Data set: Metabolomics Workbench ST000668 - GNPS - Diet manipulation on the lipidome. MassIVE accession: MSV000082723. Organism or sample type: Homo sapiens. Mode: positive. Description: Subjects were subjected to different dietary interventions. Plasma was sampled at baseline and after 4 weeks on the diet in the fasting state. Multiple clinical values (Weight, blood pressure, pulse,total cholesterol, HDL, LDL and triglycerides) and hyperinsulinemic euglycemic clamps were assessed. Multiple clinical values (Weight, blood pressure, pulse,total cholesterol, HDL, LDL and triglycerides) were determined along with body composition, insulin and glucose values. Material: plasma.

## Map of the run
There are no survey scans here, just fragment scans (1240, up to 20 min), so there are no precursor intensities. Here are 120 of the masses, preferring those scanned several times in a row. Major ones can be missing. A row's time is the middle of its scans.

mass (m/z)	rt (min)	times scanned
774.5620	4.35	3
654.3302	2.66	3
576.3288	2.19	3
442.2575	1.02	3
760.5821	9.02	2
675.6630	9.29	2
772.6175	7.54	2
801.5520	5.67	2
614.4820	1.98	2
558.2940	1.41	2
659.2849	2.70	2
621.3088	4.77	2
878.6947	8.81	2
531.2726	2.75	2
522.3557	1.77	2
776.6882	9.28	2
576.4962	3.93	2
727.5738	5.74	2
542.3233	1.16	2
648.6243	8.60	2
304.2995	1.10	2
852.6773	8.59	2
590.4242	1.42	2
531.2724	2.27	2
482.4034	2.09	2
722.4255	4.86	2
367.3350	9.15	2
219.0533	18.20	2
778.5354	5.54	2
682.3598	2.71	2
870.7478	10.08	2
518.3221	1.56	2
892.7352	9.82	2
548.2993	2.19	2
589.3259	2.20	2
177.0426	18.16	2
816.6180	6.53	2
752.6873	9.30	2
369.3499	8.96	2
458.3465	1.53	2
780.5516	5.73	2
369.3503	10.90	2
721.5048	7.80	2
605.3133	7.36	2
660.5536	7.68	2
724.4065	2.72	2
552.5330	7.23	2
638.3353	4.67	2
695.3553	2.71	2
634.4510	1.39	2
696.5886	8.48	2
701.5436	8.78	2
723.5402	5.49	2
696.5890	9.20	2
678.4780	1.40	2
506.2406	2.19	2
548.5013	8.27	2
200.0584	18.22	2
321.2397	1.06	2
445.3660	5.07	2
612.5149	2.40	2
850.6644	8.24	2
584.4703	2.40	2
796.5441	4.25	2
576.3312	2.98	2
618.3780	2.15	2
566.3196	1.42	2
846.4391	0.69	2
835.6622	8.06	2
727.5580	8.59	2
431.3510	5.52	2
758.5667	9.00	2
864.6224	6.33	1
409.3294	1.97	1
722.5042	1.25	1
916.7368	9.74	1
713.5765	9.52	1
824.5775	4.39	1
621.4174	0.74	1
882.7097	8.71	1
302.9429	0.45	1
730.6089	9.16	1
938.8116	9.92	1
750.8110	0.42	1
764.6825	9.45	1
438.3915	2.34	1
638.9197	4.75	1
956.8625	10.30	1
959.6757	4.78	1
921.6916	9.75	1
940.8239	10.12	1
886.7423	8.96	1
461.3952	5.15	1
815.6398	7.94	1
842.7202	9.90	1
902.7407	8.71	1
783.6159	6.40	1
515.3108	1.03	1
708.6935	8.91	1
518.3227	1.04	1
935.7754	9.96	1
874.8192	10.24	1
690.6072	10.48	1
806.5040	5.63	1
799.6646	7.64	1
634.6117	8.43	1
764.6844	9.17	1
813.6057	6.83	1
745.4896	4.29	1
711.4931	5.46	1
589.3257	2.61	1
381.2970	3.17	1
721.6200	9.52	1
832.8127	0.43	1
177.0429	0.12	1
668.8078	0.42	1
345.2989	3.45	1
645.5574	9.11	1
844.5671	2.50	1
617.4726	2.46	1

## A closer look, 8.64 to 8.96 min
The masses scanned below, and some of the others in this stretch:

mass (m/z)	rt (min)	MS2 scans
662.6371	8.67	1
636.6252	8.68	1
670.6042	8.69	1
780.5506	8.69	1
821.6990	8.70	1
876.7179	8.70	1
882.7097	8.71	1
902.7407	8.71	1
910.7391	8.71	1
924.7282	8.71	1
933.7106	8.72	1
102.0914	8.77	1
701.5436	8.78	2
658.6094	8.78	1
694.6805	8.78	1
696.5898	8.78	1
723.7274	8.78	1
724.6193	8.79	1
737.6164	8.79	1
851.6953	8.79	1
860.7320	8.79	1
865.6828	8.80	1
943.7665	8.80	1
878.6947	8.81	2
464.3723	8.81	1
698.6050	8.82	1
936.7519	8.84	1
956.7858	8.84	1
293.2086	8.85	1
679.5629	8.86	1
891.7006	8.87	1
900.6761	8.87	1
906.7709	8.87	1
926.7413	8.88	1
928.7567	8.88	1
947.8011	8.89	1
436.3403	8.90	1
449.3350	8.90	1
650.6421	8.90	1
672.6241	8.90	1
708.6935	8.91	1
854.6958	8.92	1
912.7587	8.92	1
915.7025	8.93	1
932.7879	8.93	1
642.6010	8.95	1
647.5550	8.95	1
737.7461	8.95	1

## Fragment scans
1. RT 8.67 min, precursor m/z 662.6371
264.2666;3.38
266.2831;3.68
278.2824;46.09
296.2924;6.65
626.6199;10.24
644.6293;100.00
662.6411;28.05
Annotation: A weak lead: Cer 43:2;O2, C43H83NO3, [M+H]+.
Peak formulas, by exact mass: 278.2824 = C19H36N+; 296.2924 = C19H38NO+; 626.6199 = C43H80NO+ (2 H2O lost); 644.6293 = C43H82NO2+ (H2O lost); 662.6411 = precursor

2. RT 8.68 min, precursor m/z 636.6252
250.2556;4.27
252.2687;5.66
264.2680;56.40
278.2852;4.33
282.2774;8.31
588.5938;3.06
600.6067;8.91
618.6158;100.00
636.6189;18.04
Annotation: [M+H]+ of Cer 18:1;O2/23:0, C41H81NO3 (rule-based lipid annotation).
Peak formulas, by exact mass: 252.2687 = C17H34N+; 264.2680 = C18H34N+; 278.2852 = C19H36N+; 282.2774 = C18H36NO+; 600.6067 = C41H78NO+ (2 H2O lost); 618.6158 = C41H80NO2+ (H2O lost)

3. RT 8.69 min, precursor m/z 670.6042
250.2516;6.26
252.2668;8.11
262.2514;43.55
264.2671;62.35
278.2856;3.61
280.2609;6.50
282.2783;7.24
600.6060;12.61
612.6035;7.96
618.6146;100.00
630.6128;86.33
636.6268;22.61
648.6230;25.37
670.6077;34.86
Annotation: Best ion formula, uncertain: C42H81NNaO3+. A better scan would help confirm this.
Peak formulas, by exact mass: 250.2516 = C17H32N+; 252.2668 = C17H34N+; 282.2783 = C18H36NO+; 670.6077 = precursor

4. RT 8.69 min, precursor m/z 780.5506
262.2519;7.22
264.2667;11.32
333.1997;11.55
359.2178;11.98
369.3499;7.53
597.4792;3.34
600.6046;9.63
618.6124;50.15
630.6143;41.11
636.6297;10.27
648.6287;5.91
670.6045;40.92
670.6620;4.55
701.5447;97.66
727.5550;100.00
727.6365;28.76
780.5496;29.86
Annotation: Best ion formula, uncertain: C44H79NO8P+.

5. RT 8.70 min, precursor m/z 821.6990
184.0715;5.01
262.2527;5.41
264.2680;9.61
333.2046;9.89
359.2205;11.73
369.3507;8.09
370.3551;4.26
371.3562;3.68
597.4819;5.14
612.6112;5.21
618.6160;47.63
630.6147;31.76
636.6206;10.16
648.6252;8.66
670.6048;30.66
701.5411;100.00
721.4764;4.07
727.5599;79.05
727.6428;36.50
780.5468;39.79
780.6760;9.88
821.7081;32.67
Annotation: Best ion formula, uncertain: C52H94NaO5+. This ion alone may not settle the call. Some main peaks are unassigned, so the spectrum may be mixed.

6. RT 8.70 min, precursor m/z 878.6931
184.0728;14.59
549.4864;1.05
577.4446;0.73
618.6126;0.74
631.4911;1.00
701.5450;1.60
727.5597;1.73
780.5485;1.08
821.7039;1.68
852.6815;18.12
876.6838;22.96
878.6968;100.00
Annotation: [M+H]+ of PC O-44:5, C52H96NO7P (rule-based lipid annotation).
Peak formulas, by exact mass: 184.0728 = C5H15NO4P+; 549.4864 = C35H65O4+; 701.5450 = C40H78O7P+; 727.5597 = C42H80O7P+; 852.6815 = C50H95NO7P+ (C2H2 lost); 878.6968 = precursor

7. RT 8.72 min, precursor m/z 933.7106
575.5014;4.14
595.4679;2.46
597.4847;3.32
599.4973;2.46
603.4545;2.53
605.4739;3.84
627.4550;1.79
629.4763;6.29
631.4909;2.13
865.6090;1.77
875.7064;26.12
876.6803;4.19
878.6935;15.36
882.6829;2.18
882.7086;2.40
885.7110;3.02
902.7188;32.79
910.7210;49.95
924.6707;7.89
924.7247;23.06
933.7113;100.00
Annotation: Best ion formula, uncertain: C57H98NaO8+.
Peak formulas, by exact mass: 603.4545 = C35H64NaO6+; 910.7210 = C57H98O8+•; 933.7113 = precursor

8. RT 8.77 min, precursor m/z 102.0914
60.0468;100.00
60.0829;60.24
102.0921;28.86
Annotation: Best ion formula, uncertain: C5H12NO+.

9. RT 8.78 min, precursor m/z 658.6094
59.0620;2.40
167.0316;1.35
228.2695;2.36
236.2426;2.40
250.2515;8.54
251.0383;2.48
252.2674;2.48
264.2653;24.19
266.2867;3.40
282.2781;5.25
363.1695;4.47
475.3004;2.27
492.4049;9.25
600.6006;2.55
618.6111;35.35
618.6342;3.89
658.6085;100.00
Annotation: Ion C41H81NNaO3+, likely [M+Na]+ of C41H81NO3; structure open.
Peak formulas, by exact mass: 228.2695 = C15H34N+; 252.2674 = C17H34N+; 264.2653 = C16H35NNa+; 282.2781 = C18H36NO+; 600.6006 = C39H79NNaO+ (C2H2O2 lost); 658.6085 = precursor

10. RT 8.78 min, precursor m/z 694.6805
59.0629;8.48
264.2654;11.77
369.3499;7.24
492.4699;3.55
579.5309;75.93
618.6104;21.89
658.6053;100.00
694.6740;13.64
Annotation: Reads as inorganic or metal-containing ion.

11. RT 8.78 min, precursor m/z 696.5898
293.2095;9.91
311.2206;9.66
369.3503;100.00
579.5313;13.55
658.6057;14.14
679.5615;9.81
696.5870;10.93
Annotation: Ion C45H78NO4+, likely [M+NH4]+ of C45H74O4; structure open.
Peak formulas, by exact mass: 293.2095 = C18H29O3+; 311.2206 = C18H31O4+; 369.3503 = C27H45+; 579.5313 = C37H71O4+; 679.5615 = C45H75O4+ (NH3 lost); 696.5870 = precursor

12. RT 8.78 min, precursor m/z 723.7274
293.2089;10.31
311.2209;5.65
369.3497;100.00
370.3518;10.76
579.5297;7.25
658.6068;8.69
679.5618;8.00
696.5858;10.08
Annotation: Candidate ion formulas, none certain: C46H95N2O3+, score 0.10. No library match.

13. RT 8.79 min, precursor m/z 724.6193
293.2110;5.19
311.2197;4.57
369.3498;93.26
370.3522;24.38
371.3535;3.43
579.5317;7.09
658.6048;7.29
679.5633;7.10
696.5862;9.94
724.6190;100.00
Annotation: Best ion formula, uncertain: C47H82NO4+. A better scan would help confirm this.
Peak formulas, by exact mass: 293.2110 = C18H29O3+; 311.2197 = C18H31O4+; 369.3498 = C27H45+; 579.5317 = C37H71O4+; 679.5633 = C45H75O4+ (C2H7N lost); 696.5862 = C45H78NO4+ (C2H4 lost); 724.6190 = precursor

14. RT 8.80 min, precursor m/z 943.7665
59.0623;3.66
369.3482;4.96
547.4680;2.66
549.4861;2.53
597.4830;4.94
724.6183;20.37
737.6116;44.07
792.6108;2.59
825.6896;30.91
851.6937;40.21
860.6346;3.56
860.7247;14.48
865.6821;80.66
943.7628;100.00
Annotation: Best ion formula, uncertain: C57H103N2O8+. This ion alone may not settle the call.
Peak formulas, by exact mass: 737.6116 = C47H81N2O4+; 851.6937 = C54H93NO6+•; 865.6821 = C54H91NO7+•; 943.7628 = precursor

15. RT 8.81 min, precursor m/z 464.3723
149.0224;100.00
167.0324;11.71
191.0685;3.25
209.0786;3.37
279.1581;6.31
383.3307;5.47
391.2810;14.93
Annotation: Likely Didecyl phthalate, CCCCCCCCCCOC(=O)c1ccccc1C(=O)OCCCCCCCCCC or a close isomer (C28H46O4, [M+NH4]+).
Peak formulas, by exact mass: 149.0224 = C8H5O3+; 167.0324 = C8H7O4+; 279.1581 = C16H23O4+; 383.3307 = C27H43O+; 391.2810 = C24H39O4+ (C4H11N lost)

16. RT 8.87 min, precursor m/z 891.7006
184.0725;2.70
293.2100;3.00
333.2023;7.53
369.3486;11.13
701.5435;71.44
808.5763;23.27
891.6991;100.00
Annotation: Best ion formula, uncertain: C55H96NaO7+.
Peak formulas, by exact mass: 293.2100 = C18H29O3+; 333.2023 = C18H30NaO4+; 701.5435 = C45H74NaO4+; 891.6991 = precursor

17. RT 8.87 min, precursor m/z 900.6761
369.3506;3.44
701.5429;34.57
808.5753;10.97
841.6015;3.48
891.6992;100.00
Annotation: Comes out with scan 6, and the two masses fit one molecule, C52H96NO7P, as [M+H]+ there and [M+Na]+ here. That would make the ion C52H96NNaO7P+.

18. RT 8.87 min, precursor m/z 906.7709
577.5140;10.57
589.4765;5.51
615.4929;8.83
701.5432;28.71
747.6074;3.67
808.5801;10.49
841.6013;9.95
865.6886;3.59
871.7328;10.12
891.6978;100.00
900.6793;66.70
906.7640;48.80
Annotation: Composition C55H104NO8+; not identified further. A better scan would help confirm this. Some main peaks are unassigned, so the spectrum may be mixed.

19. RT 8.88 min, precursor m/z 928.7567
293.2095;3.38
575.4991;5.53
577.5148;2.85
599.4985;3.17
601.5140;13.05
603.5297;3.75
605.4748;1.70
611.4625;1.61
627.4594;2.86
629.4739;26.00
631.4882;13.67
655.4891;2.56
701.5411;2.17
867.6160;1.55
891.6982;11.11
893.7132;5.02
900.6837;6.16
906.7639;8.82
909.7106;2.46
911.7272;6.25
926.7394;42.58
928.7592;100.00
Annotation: Ion C57H102NO8+, likely [M+NH4]+ of C57H98O8; structure open.

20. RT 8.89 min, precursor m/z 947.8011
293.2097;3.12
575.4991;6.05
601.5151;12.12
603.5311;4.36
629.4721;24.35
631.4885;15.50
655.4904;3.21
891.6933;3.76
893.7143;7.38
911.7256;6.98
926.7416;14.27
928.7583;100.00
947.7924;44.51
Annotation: Best ion formula, uncertain: C57H107N2O8+. This ion alone may not settle the call. Some main peaks are unassigned, so the spectrum may be mixed.

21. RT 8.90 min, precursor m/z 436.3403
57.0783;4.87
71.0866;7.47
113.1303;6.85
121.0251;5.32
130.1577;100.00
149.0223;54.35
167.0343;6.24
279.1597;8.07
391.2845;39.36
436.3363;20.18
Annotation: Composition C26H46NO4+; not identified further. Likely class: Benzene and substituted derivatives. A better scan would help confirm this.
Peak formulas, by exact mass: 149.0223 = C8H5O3+; 167.0343 = C8H7O4+; 279.1597 = C16H23O4+; 391.2845 = C24H39O4+ (C2H7N lost); 436.3363 = precursor

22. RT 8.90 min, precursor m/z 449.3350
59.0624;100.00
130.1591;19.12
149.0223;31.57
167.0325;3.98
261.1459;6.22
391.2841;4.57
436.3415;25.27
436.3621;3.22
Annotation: Composition C29H46NaO2+; not identified further. Possibly formed in the source. Some main peaks are unassigned, so the spectrum may be mixed.

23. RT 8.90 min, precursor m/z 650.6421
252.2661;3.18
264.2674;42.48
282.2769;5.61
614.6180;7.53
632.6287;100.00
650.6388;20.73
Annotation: Level 3: Cer 18:1;O2/24:0 | C42H83NO3 | [M+H]+.
Peak formulas, by exact mass: 264.2674 = C18H34N+; 282.2769 = C18H36NO+; 614.6180 = C42H80NO+ (2 H2O lost); 632.6287 = C42H82NO2+ (H2O lost); 650.6388 = precursor

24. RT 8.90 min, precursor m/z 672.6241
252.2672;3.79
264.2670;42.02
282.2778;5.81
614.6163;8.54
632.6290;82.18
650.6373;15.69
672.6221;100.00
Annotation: Elutes with scan 23, and together they fit one molecule, C42H83NO3, as [M+H]+ there and [M+Na]+ here. The ion is then C42H83NNaO3+.
Peak formulas, by exact mass: 252.2672 = C17H34N+; 282.2778 = C18H36NO+; 614.6163 = C40H81NNaO+ (C2H2O2 lost); 672.6221 = precursor

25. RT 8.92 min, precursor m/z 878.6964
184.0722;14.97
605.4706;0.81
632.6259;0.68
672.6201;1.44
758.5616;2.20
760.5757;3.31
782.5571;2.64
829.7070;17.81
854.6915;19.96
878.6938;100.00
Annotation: [M+H]+ of PC O-44:5, C52H96NO7P (rule-based lipid annotation). Only the total of carbons and double bonds is known.
Peak formulas, by exact mass: 184.0722 = C5H15NO4P+; 605.4706 = C37H66O4P+; 760.5757 = C46H81O6P+•; 878.6938 = precursor

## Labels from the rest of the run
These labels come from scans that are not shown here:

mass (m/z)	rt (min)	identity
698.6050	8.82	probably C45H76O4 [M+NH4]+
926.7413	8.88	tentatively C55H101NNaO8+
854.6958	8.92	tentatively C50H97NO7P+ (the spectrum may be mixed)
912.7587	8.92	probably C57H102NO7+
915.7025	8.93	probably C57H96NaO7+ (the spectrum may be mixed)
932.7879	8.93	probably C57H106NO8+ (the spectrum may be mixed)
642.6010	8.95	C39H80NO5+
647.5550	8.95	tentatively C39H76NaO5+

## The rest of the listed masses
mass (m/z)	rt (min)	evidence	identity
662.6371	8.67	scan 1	tentatively Cer 43:2;O2, C43H83NO3 [M+H]+
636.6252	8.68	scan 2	Cer 18:1;O2/23:0, C41H81NO3 [M+H]+
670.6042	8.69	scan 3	tentatively C42H81NNaO3+
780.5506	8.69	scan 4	tentatively C44H79NO8P+
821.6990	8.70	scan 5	tentatively C52H94NaO5+ (the spectrum may be mixed)
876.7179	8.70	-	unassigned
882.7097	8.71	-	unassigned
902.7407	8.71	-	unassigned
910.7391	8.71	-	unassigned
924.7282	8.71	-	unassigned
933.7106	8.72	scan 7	tentatively C57H98NaO8+
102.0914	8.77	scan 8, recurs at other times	tentatively C5H12NO+ (perhaps background, or a peak's tail)
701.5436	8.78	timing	probably [M+Na]+ of the molecule that gives 696.5898 (C45H74O4)
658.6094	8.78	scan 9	probably C41H81NO3 [M+Na]+
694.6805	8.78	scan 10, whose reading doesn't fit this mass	unassigned
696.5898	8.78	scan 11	probably C45H74O4 [M+NH4]+
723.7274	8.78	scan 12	unassigned
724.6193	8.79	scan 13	tentatively C47H82NO4+
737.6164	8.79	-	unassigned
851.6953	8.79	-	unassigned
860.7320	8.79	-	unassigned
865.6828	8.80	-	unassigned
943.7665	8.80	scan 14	tentatively C57H103N2O8+
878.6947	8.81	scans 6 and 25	PC O-44:5, C52H96NO7P [M+H]+
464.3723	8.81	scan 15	likely Didecyl phthalate or an isomer, C28H46O4 [M+NH4]+, usually a lab contaminant
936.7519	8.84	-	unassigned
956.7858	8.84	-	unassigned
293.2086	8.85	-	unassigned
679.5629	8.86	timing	probably [M+H]+ of the molecule that gives 696.5898 (C45H74O4)
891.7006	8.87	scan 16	tentatively C55H96NaO7+
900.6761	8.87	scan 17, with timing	probably [M+Na]+ of the molecule that gives 878.6947 (PC O-44:5)
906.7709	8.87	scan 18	probably C55H104NO8+ (the spectrum may be mixed)
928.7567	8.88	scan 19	probably C57H98O8 [M+NH4]+
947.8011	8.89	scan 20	tentatively C57H107N2O8+ (the spectrum may be mixed)
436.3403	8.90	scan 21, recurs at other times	probably C26H46NO4+ (perhaps background, or a peak's tail)
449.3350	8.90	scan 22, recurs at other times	probably C29H46NaO2+ (the spectrum may be mixed) (perhaps background, or a peak's tail)
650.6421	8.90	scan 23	Cer 18:1;O2/24:0, C42H83NO3 [M+H]+
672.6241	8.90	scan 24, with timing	probably [M+Na]+ of the molecule that gives 650.6421 (Cer 18:1;O2/24:0)
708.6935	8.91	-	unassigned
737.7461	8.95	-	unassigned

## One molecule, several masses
- At 8.78 min, 3 masses probably come from one molecule, C45H74O4: 696.5898 [M+NH4]+, 679.5629 [M+H]+ and 701.5436 [M+Na]+.
- At 8.81 min, 2 masses probably come from one molecule, PC O-44:5 (C52H96NO7P): 878.6947 [M+H]+ and 900.6761 [M+Na]+.
- At 8.90 min, 2 masses probably come from one molecule, Cer 18:1;O2/24:0 (C42H83NO3): 650.6421 [M+H]+ and 672.6241 [M+Na]+.